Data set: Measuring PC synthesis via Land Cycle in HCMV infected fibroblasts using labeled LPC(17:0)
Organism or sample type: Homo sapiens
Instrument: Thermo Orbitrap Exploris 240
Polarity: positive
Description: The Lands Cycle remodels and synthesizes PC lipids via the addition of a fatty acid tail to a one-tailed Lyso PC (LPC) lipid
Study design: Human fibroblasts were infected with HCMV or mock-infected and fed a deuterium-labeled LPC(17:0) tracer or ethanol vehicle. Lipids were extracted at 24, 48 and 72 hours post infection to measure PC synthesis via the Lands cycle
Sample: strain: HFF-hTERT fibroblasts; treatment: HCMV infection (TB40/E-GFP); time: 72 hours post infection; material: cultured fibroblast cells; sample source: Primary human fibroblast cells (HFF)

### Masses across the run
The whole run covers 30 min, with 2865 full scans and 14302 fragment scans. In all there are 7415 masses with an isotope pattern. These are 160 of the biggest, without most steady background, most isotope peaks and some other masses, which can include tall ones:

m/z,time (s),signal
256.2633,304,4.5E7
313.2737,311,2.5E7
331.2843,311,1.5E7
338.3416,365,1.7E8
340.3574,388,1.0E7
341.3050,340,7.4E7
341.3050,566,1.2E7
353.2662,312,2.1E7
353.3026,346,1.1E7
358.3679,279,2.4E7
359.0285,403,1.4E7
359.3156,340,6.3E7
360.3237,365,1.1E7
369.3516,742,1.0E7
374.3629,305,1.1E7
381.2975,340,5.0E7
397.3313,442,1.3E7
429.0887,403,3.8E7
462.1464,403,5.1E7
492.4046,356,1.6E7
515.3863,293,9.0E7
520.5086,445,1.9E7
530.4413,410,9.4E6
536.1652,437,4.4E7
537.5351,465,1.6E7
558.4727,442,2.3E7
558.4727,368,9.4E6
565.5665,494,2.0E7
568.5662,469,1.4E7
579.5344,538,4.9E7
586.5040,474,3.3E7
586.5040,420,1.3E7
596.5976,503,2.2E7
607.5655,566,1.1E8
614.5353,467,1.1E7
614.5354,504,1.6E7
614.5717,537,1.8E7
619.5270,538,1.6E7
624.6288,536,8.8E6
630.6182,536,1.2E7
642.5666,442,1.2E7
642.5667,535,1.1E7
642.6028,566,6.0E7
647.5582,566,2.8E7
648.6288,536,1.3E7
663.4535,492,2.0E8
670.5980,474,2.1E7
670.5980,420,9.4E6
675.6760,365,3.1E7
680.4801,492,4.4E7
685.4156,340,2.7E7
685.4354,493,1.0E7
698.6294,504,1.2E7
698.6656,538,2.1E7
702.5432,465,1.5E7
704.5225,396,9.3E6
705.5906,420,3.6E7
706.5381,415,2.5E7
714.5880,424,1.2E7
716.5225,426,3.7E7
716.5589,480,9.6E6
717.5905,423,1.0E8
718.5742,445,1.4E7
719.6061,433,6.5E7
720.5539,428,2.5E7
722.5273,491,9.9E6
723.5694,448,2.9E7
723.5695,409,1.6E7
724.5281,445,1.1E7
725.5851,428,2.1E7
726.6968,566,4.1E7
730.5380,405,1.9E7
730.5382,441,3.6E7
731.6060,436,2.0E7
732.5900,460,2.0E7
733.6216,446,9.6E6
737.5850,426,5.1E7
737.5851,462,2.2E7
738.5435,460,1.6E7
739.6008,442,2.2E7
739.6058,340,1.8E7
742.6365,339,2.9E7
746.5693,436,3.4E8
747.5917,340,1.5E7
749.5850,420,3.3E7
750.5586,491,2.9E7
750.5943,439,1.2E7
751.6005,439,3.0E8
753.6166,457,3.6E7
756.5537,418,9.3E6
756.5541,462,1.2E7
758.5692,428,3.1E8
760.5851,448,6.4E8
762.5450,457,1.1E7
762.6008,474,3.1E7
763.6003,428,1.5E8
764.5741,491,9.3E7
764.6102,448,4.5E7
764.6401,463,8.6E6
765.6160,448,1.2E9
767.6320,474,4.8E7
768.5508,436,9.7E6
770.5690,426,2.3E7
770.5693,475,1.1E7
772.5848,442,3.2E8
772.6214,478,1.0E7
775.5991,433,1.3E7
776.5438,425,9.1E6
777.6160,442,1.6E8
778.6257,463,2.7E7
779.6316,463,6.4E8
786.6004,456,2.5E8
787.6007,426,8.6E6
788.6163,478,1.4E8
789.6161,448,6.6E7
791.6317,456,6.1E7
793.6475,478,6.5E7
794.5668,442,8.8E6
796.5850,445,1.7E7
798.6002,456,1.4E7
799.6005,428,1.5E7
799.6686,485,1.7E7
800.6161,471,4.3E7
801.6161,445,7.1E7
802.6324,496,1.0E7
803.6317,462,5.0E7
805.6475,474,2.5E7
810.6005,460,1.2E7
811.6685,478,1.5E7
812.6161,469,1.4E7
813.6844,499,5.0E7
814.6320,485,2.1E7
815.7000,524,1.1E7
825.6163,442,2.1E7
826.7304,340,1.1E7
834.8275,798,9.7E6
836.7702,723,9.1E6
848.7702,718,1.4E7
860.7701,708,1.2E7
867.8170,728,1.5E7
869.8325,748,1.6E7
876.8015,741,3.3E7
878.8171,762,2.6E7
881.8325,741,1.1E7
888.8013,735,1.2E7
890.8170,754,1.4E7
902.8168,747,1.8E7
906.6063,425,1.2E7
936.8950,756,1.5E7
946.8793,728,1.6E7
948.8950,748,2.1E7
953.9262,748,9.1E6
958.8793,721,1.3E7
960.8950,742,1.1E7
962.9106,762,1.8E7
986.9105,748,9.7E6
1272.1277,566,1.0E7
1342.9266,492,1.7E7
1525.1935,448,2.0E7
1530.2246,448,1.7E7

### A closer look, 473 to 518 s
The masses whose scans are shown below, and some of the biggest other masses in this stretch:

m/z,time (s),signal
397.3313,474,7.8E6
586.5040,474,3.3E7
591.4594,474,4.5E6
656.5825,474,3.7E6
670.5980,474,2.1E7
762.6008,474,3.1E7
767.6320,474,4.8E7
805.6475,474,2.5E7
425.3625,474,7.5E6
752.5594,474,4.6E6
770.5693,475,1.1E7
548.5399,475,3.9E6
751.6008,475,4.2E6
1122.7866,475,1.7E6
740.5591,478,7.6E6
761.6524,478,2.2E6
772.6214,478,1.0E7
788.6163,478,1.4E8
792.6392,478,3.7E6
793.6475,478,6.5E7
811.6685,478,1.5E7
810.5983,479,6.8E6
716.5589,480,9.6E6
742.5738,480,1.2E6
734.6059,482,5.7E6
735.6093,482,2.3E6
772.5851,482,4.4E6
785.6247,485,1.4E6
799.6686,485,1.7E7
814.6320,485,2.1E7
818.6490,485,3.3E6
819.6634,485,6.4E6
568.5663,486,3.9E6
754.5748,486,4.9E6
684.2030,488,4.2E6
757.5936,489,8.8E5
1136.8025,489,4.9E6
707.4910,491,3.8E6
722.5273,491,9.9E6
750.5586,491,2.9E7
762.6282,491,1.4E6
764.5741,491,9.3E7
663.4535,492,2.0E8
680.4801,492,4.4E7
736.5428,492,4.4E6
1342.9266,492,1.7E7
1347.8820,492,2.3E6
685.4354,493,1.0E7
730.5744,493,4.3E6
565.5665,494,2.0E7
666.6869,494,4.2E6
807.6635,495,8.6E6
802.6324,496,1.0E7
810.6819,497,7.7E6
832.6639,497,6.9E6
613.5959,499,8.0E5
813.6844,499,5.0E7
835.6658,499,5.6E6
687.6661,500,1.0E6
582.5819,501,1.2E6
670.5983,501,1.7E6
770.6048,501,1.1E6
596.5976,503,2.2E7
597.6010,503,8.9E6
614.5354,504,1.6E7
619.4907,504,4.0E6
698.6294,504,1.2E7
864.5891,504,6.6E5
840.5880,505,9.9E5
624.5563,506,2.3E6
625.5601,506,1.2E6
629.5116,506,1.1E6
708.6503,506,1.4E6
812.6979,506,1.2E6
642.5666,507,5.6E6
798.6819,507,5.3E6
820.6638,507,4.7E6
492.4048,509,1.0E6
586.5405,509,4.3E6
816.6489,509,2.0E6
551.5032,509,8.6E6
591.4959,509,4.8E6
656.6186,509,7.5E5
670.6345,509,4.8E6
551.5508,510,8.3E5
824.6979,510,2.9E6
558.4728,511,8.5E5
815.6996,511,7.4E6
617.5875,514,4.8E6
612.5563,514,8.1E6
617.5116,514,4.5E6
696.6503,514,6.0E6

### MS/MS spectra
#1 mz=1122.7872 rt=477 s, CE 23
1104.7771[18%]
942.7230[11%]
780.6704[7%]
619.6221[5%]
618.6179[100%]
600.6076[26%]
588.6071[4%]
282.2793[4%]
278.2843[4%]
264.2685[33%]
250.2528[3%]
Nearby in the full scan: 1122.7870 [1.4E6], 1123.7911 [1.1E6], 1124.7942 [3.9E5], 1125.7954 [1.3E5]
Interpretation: Likely formula C59H111NO18 ([M+H]+, ion C59H112NO18+). Estimated probability 0.97. Class: Sphingolipids.
Chance of each structure for C59H111NO18 [M+H]+:
CCCCCCCCCCCCCC=CC(O)C(COC1OC(CO)C(OC2OC(CO)C(OC3OC(CO)C(O)C(O)C3O)C(O)C2O)C(O)C1O)NC(=O)CCCCCCCCCCCCCCCCCCCCCC, p=12%
iGb3Cer d18:1/23:0, CCCCCCCCCCCCCC=CC(O)C(COC1OC(CO)C(OC2OC(CO)C(O)C(OC3OC(CO)C(O)C(O)C3O)C2O)C(O)C1O)NC(=O)CCCCCCCCCCCCCCCCCCCCCC, p=10%
CCCCCCCCCCCCCC=CC(O)C(COC1OC(COC2OC(CO)C(OC3OC(CO)C(O)C(O)C3O)C(O)C2O)C(O)C(O)C1O)NC(=O)CCCCCCCCCCCCCCCCCCCCCC (in silico), p=9%
CCCCCCCCCCCCCCC=CC(O)C(COC1OC(COC2OC(CO)C(OC3OC(CO)C(O)C(O)C3O)C(O)C2O)C(O)C(O)C1O)NC(=O)CCCCCCCCCCCCCCCCCCCCC, p=3%
other, p=66%
Assigned peaks:
264.2685: C18H34N+
278.2843: C19H36N+
618.6179: C41H80NO2+
780.6704: C47H90NO7+
942.7230: C53H100NO12+ (loss of C6H12O6)
1104.7771: C59H110NO17+ (loss of H2O)

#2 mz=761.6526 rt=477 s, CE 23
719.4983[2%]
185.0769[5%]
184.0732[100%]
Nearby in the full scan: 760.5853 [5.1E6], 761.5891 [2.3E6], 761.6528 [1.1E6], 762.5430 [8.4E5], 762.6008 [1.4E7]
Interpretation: Likely formula C43H89N2O6P ([M+H]+, ion C43H90N2O6P+). Estimated probability 0.86. Class: Sphingolipids. The spectrum may be mixed.
Assigned peaks:
184.0732: C5H15NO4P+

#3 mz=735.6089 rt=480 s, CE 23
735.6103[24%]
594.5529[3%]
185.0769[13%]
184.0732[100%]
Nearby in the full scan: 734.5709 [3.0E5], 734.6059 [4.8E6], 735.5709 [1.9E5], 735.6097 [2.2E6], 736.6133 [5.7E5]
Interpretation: Probably PC O-33:0, C41H84NO7P, as [M+H]+. The selected precursor is its M+1 isotope peak. Estimated probability 0.90.

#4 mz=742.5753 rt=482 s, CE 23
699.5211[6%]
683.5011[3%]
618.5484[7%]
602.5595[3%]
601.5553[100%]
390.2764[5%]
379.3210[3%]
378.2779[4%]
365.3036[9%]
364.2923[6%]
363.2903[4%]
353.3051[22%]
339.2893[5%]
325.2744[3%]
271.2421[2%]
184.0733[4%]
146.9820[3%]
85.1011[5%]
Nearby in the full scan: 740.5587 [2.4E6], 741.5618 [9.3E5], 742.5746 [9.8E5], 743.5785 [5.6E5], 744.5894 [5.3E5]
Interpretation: Ion formula probably C42H81NO7P+. Estimated probability 0.58. Class: Glycerophospholipids.
Assigned peaks:
85.1011: C6H13+
339.2893: C21H39O3+
353.3051: C22H41O3+
390.2764: C20H41NO4P+
601.5553: C40H73O3+ (loss of C2H8NO4P)

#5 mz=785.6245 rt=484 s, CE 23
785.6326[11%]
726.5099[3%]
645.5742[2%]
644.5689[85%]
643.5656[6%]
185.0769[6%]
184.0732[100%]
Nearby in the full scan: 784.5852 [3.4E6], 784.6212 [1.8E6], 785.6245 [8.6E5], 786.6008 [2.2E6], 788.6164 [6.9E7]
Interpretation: Ion formula probably C45H87NO7P+. The spectrum may be mixed.

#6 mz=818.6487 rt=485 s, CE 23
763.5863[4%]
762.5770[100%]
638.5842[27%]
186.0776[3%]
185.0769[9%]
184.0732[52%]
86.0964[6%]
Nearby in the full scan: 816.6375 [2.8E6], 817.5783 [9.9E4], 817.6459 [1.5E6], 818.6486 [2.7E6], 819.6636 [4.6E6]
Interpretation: Precursor loses C6H12O6 to 638.5842. No formula scored well. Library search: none.

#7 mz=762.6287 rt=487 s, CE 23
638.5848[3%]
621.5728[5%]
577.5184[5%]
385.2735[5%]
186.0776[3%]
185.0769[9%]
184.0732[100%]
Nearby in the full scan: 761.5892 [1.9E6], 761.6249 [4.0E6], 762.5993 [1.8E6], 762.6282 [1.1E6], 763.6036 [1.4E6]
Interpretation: Probably PC O-35:1, C43H86NO7P, as [M+H]+. The selected precursor is its M+2 isotope peak. Estimated probability 0.81. The spectrum may be mixed.

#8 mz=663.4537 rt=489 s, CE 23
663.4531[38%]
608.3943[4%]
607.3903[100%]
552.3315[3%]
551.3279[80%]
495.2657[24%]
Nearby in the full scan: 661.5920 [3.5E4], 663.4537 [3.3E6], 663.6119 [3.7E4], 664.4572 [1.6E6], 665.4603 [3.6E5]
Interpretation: Likely Tris(2,4-di-tert-butylphenyl)phosphate, CC(C)(C)c1ccc(OP(=O)(Oc2ccc(C(C)(C)C)cc2C(C)(C)C)Oc2ccc(C(C)(C)C)cc2C(C)(C)C)c(C(C)(C)C)c1 (C42H63O4P, [M+H]+). Estimated probability 0.78. Class: Organic phosphoric acids and derivatives.
Chance of each structure for C42H63O4P [M+H]+:
Tris(2,4-di-tert-butylphenyl)phosphate, CC(C)(C)c1ccc(OP(=O)(Oc2ccc(C(C)(C)C)cc2C(C)(C)C)Oc2ccc(C(C)(C)C)cc2C(C)(C)C)c(C(C)(C)C)c1, p=78%
other, p=22%
Assigned peaks:
495.2657: C30H40O4P+ (loss of C12H24)
551.3279: C34H48O4P+ (loss of C8H16)
607.3903: C38H56O4P+ (loss of C4H8)
663.4531: precursor

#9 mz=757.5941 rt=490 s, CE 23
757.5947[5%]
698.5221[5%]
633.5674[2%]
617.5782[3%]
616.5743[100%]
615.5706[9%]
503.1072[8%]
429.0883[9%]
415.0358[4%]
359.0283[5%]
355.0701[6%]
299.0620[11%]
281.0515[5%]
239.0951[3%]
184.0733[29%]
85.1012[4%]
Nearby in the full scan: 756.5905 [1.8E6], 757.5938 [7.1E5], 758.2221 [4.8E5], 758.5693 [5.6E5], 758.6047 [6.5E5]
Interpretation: Ion formula probably C43H83NO7P+. The selected precursor is its M+1 isotope peak.

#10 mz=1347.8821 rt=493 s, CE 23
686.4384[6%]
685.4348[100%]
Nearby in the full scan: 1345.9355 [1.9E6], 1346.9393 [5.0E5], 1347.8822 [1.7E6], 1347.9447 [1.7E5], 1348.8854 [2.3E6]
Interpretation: Appears at about the same time as scan 8, and together they fit one molecule, C42H63O4P, as [M+H]+ there and [2M+Na]+ here. That would make the ion C84H126NaO8P2+.

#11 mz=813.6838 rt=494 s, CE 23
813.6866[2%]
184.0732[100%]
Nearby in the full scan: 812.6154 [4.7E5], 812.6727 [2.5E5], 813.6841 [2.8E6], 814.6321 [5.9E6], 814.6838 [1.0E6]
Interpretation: Likely formula C47H93N2O6P ([M+H]+, ion C47H94N2O6P+). Estimated probability 0.89. Class: Sphingolipids.
Assigned peaks:
184.0732: C5H15NO4P+
813.6866: precursor

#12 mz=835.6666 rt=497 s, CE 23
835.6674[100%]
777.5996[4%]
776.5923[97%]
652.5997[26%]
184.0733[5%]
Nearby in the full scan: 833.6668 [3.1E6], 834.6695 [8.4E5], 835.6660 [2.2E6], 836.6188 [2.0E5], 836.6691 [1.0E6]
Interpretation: Elutes with scan 11, and the two masses fit one molecule, C47H93N2O6P, as [M+H]+ there and [M+Na]+ here. [M+Na]+ of SM 42:2;O2, C47H93N2O6P. Estimated probability 0.97.
Assigned peaks:
652.5997: C42H79NNaO2+ (loss of C5H14NO4P)
776.5923: C44H84NNaO6P+ (loss of C3H9N)
835.6674: precursor

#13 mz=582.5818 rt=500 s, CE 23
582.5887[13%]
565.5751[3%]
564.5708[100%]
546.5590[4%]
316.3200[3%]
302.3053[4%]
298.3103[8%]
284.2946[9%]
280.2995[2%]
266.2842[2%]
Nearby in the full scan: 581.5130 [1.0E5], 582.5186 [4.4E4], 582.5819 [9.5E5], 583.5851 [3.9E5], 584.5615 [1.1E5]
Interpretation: Tentatively the lipid Cer 37:0;O2 (C37H75NO3, [M+H]+). Estimated probability 0.55.
Assigned peaks:
284.2946: C18H38NO+
298.3103: C19H40NO+
564.5708: C37H74NO2+ (loss of H2O)
582.5887: precursor

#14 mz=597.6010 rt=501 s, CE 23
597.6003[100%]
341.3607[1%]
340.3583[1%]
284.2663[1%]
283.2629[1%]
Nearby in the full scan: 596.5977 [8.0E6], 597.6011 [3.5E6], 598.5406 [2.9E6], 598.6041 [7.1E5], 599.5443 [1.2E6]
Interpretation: Composition C38H78NO3+; not identified further. The selected precursor is its M+1 isotope peak.

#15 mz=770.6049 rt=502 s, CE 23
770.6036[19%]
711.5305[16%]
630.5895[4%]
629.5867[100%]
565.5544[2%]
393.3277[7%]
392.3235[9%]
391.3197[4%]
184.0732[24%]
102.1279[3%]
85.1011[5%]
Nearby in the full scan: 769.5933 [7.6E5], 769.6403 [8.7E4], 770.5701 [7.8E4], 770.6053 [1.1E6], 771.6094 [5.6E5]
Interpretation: Ion formula probably C44H85NO7P+. Estimated probability 0.72.
Assigned peaks:
85.1011: C6H13+
184.0732: C5H15NO4P+
391.3197: C25H43O3+
629.5867: C42H77O3+ (loss of C2H8NO4P)
711.5305: C41H76O7P+ (loss of C3H9N)
770.6036: precursor

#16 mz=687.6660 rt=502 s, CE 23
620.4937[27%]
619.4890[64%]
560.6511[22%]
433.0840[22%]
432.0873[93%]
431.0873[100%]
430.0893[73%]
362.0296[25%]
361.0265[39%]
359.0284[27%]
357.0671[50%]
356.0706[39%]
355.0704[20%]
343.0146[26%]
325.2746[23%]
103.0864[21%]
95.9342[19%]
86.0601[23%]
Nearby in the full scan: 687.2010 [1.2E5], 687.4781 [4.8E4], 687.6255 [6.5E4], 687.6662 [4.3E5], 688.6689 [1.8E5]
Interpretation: No formula scored well. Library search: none.

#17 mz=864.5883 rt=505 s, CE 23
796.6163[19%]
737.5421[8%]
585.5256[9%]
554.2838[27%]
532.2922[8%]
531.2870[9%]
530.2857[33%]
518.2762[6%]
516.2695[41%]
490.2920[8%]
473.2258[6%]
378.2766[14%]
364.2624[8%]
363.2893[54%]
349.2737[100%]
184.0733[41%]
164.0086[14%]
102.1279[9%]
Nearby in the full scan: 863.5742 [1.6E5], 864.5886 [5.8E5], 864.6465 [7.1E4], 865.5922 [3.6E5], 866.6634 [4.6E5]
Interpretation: Ion formula probably C47H88KNO8P+.
Assigned peaks:
102.1279: C6H16N+
349.2737: C22H37O3+
363.2893: C23H39O3+
364.2624: C25H34NO+
585.5256: C39H69O3+

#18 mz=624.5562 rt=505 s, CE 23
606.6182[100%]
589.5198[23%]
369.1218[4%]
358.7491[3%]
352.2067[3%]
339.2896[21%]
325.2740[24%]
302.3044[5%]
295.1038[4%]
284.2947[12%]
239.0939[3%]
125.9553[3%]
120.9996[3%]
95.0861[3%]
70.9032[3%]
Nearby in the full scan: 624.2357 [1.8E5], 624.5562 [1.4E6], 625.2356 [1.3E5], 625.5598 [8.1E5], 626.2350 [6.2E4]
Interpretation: DG 17:1_18:1, C38H70O5, [M+NH4]+; diacylglycerol by its class-specific fragments.
Assigned peaks:
284.2947: C18H38NO+
302.3044: C18H40NO2+
325.2740: C20H37O3+
339.2896: C21H39O3+
589.5198: C38H69O4+ (loss of H2O + NH3)

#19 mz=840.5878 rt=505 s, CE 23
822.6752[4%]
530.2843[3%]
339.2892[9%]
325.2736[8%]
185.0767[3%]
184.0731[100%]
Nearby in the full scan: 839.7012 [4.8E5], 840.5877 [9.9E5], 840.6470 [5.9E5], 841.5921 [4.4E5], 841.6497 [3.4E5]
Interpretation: Probably PC 37:1, C45H88NO8P, as [M+K]+. Another ion of the same compound would help confirm this. Estimated probability 0.81.
Assigned peaks:
325.2736: C20H37O3+
339.2892: C21H39O3+

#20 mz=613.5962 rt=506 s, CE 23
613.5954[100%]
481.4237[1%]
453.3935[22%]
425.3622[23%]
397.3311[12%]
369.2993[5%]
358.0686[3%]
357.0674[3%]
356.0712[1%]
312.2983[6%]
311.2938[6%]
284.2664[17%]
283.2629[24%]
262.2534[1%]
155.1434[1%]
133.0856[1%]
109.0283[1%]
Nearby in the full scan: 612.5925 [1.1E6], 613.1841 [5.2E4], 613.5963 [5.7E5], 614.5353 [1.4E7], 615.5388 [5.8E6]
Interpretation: Composition C38H78NO4+; not identified further. The selected precursor is its M+1 isotope peak.

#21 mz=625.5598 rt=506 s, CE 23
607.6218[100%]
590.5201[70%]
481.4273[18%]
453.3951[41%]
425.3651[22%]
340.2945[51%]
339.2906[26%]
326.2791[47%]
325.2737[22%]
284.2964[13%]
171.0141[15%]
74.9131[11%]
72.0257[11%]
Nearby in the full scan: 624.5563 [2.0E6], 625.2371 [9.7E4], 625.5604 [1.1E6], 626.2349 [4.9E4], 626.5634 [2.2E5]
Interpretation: Composition C38H74NO5+; not identified further. The selected precursor is its M+1 isotope peak.

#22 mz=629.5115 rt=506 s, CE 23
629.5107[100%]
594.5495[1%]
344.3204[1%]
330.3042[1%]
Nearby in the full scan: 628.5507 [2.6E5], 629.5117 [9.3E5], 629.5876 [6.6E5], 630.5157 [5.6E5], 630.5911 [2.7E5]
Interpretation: Appears at about the same time as scan 18, and together they fit one molecule, C38H70O5, as [M+NH4]+ there and [M+Na]+ here. That would make the ion C38H70NaO5+.

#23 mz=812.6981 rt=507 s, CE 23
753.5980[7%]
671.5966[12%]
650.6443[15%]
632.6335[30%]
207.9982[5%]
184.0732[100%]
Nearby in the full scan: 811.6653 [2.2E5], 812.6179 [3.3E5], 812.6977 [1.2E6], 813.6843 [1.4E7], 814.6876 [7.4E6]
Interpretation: Precursor loses C6H10O5 to 650.6443, C6H12O6 to 632.6335. No formula scored well. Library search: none.

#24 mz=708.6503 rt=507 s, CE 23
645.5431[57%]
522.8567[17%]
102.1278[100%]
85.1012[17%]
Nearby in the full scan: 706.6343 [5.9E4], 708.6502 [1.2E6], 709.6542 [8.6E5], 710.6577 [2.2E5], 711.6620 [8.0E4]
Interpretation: Ion formula probably C44H86NO5+. Another ion of the same compound would help confirm this. Estimated probability 0.78.
Assigned peaks:
85.1012: C6H13+
102.1278: C6H16N+

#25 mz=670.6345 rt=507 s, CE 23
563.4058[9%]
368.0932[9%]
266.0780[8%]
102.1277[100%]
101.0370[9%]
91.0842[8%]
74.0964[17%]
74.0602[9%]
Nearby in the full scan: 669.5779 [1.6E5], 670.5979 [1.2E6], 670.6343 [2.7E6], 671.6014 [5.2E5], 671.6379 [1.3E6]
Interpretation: Ion formula probably C41H84NO5+. Estimated probability 0.83.
Assigned peaks:
74.0602: C3H8NO+
74.0964: C4H12N+
102.1277: C6H16N+

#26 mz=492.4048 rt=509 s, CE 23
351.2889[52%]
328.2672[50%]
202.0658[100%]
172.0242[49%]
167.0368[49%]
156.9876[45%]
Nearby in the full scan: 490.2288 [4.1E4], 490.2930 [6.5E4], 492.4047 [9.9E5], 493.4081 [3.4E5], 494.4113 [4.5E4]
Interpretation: Ion formula probably C30H54NO4+.

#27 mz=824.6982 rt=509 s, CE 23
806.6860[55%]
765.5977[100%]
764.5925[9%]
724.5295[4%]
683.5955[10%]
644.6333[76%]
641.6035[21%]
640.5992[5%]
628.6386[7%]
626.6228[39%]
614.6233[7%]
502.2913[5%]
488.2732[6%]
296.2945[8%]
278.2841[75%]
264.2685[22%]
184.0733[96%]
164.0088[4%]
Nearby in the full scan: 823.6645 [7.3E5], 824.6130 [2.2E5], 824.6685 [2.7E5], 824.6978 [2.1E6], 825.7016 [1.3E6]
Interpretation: Precursor loses H2O to 806.6860, C6H12O6 to 644.6333. No formula scored well. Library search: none.

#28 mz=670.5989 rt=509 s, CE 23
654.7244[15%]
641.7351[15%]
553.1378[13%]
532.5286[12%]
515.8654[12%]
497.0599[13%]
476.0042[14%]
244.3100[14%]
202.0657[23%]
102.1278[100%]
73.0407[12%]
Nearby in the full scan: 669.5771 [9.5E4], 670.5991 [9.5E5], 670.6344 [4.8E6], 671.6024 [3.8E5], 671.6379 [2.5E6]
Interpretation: Ion formula probably C40H80NO6+. This scan alone may not settle the call. The spectrum may be mixed.

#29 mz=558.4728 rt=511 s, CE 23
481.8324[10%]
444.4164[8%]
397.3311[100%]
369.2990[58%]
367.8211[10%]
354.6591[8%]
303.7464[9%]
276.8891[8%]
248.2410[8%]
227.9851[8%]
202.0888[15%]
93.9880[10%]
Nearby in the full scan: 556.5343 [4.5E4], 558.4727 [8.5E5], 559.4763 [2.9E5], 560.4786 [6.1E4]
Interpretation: Ion formula probably C32H64NO6+.
Assigned peaks:
369.2990: C22H41O4+ (loss of C10H23NO2)
397.3311: C24H45O4+ (loss of C8H19NO2)

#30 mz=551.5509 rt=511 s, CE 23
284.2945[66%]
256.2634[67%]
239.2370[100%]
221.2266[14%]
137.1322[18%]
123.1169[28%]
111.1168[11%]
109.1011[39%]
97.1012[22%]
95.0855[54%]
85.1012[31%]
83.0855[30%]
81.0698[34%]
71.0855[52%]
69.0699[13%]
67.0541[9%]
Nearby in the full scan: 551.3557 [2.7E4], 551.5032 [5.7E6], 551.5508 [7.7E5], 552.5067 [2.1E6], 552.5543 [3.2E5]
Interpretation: [M+H]+ of C35H70N2O2; a weak lead is N-[(hexadecanoylamino)methyl]octadecanamide, CCCCCCCCCCCCCCCCCC(=O)NCNC(=O)CCCCCCCCCCCCCCC or something close to it. Estimated probability 0.64. Class: Fatty Acyls. The spectrum may be mixed.
Assigned peaks:
67.0541: C5H7+
69.0699: C5H9+
71.0855: C5H11+
81.0698: C6H9+
83.0855: C6H11+
85.1012: C6H13+
95.0855: C7H11+
97.1012: C7H13+
109.1011: C8H13+
111.1168: C8H15+
123.1169: C9H15+
137.1322: C10H17+
221.2266: C16H29+
239.2370: C16H31O+
256.2634: C16H34NO+
284.2945: C18H38NO+

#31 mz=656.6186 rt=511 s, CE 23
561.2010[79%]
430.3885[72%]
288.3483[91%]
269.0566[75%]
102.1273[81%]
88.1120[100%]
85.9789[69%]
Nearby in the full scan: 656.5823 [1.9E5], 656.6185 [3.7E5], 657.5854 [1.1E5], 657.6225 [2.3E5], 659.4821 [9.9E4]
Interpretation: Composition C40H82NO5+; not identified further. This scan alone may not settle the call.

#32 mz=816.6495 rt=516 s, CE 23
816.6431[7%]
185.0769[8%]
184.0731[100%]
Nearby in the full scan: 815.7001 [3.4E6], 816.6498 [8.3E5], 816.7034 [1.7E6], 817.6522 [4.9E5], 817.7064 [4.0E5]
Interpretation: Tentatively the lipid PC 38:1 (C46H90NO8P, [M+H]+). Estimated probability 0.60. The spectrum may be mixed.
Assigned peaks:
184.0731: C5H15NO4P+
816.6431: precursor

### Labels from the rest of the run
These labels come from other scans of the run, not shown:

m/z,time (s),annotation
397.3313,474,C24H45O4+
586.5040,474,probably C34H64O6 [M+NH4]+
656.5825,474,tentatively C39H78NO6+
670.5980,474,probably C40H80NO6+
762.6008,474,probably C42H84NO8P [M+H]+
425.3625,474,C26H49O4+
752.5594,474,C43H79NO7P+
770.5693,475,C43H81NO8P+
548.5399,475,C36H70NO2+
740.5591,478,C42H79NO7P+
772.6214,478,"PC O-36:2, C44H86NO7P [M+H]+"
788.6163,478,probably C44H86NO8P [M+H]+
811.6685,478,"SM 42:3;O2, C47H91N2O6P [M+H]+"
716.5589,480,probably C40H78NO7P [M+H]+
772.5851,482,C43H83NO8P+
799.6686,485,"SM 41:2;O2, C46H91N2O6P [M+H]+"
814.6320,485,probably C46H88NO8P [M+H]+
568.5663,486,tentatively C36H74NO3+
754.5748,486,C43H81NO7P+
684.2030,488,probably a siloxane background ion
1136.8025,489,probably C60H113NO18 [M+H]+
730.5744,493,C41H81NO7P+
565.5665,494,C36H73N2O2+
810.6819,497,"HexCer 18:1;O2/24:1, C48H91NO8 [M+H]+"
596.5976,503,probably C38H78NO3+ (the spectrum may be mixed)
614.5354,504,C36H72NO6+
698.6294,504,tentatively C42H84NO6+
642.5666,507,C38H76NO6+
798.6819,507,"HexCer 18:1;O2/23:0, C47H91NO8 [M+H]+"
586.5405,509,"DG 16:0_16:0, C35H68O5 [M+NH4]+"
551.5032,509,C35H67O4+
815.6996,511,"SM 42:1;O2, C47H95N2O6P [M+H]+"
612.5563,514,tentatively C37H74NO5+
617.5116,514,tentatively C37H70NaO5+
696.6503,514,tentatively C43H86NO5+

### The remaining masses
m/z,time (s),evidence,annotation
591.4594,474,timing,probably [M+Na]+ of the molecule that gives 586.5040 (C34H64O6)
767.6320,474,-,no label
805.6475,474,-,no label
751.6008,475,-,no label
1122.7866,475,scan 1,probably C59H111NO18 [M+H]+
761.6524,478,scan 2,probably C43H89N2O6P [M+H]+ (the spectrum may be mixed)
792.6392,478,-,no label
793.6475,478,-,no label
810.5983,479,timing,probably [M+Na]+ of the molecule that gives 788.6163 (C44H86NO8P)
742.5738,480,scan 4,tentatively C42H81NO7P+
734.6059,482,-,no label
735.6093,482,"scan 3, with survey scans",probably an isotope peak of 734.6059
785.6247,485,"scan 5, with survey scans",probably an isotope peak of 784.6213
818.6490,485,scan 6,no label
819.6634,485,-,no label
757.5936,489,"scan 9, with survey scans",probably an isotope peak of 756.5896
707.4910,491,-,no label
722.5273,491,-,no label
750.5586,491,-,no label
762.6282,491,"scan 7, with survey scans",probably an isotope peak of 760.6215
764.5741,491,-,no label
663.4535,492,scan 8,"likely Tris(2,4-di-tert-butylphenyl)phosphate, C42H63O4P [M+H]+, usually a lab contaminant"
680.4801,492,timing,"probably [M+NH4]+ of the molecule that gives 663.4535 (likely Tris(2,4-di-tert-butylphenyl)phosphate), usually a lab contaminant"
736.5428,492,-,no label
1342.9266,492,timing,"probably [2M+NH4]+ of the molecule that gives 663.4535 (likely Tris(2,4-di-tert-butylphenyl)phosphate), usually a lab contaminant"
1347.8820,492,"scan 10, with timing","probably [2M+Na]+ of the molecule that gives 663.4535 (likely Tris(2,4-di-tert-butylphenyl)phosphate), usually a lab contaminant"
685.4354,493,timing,"probably [M+Na]+ of the molecule that gives 663.4535 (likely Tris(2,4-di-tert-butylphenyl)phosphate), usually a lab contaminant"
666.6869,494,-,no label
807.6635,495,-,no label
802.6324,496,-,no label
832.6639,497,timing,probably [M+Na]+ of the molecule that gives 810.6819 (HexCer 18:1;O2/24:1)
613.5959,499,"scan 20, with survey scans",probably an isotope peak of 612.5926
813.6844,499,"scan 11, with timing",probably [M+H]+ of the molecule that gives 835.6658 (SM 42:2;O2)
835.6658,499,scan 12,"SM 42:2;O2, C47H93N2O6P [M+Na]+"
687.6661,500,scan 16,no label
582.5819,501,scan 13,"tentatively Cer 37:0;O2, C37H75NO3 [M+H]+"
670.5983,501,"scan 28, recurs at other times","tentatively C40H80NO6+ (the spectrum may be mixed) (perhaps background, or a peak's tail)"
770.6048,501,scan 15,tentatively C44H85NO7P+
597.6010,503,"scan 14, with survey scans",probably an isotope peak of 596.5976
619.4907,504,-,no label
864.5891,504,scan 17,tentatively C47H88KNO8P+
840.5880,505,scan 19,"likely PC 37:1, C45H88NO8P [M+K]+"
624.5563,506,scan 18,"DG 17:1_18:1, C38H70O5 [M+NH4]+"
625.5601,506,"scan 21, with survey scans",probably an isotope peak of 624.5563
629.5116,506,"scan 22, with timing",probably [M+Na]+ of the molecule that gives 624.5563 (DG 17:1_18:1)
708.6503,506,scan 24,tentatively C44H86NO5+
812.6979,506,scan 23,no label
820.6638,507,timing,probably [M+Na]+ of the molecule that gives 798.6819 (HexCer 18:1;O2/23:0)
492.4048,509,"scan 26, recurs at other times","tentatively C30H54NO4+ (perhaps background, or a peak's tail)"
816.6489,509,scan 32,"tentatively PC 38:1, C46H90NO8P [M+H]+ (the spectrum may be mixed)"
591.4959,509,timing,probably [M+Na]+ of the molecule that gives 586.5405 (DG 16:0_16:0)
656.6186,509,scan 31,probably C40H82NO5+
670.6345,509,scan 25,tentatively C41H84NO5+
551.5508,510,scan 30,"tentatively N-[(hexadecanoylamino)methyl]octadecanamide or an isomer, C35H70N2O2 [M+H]+ (the spectrum may be mixed)"
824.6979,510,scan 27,no label
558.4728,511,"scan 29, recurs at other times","tentatively C32H64NO6+ (perhaps background, or a peak's tail)"
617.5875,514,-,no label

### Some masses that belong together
- At 474 s, 2 masses probably come from one molecule, C34H64O6: 586.5040 [M+NH4]+ and 591.4594 [M+Na]+.
- At 478 s, 2 masses probably come from one molecule, C44H86NO8P: 788.6163 [M+H]+ and 810.5983 [M+Na]+.
- At 492 s, 5 masses probably come from one molecule, likely Tris(2,4-di-tert-butylphenyl)phosphate (C42H63O4P), usually a lab contaminant: 663.4535 [M+H]+, 685.4354 [M+Na]+, 680.4801 [M+NH4]+, 1347.8820 [2M+Na]+ and 1342.9266 [2M+NH4]+.
- At 497 s, 2 masses probably come from one molecule, HexCer 18:1;O2/24:1 (C48H91NO8): 810.6819 [M+H]+ and 832.6639 [M+Na]+.
- At 499 s, 2 masses probably come from one molecule, SM 42:2;O2 (C47H93N2O6P): 835.6658 [M+Na]+ and 813.6844 [M+H]+.
- At 506 s, 2 masses probably come from one molecule, DG 17:1_18:1 (C38H70O5): 624.5563 [M+NH4]+ and 629.5116 [M+Na]+.
- At 507 s, 2 masses probably come from one molecule, HexCer 18:1;O2/23:0 (C47H91NO8): 798.6819 [M+H]+ and 820.6638 [M+Na]+.
- At 509 s, 2 masses probably come from one molecule, DG 16:0_16:0 (C35H68O5): 586.5405 [M+NH4]+ and 591.4959 [M+Na]+.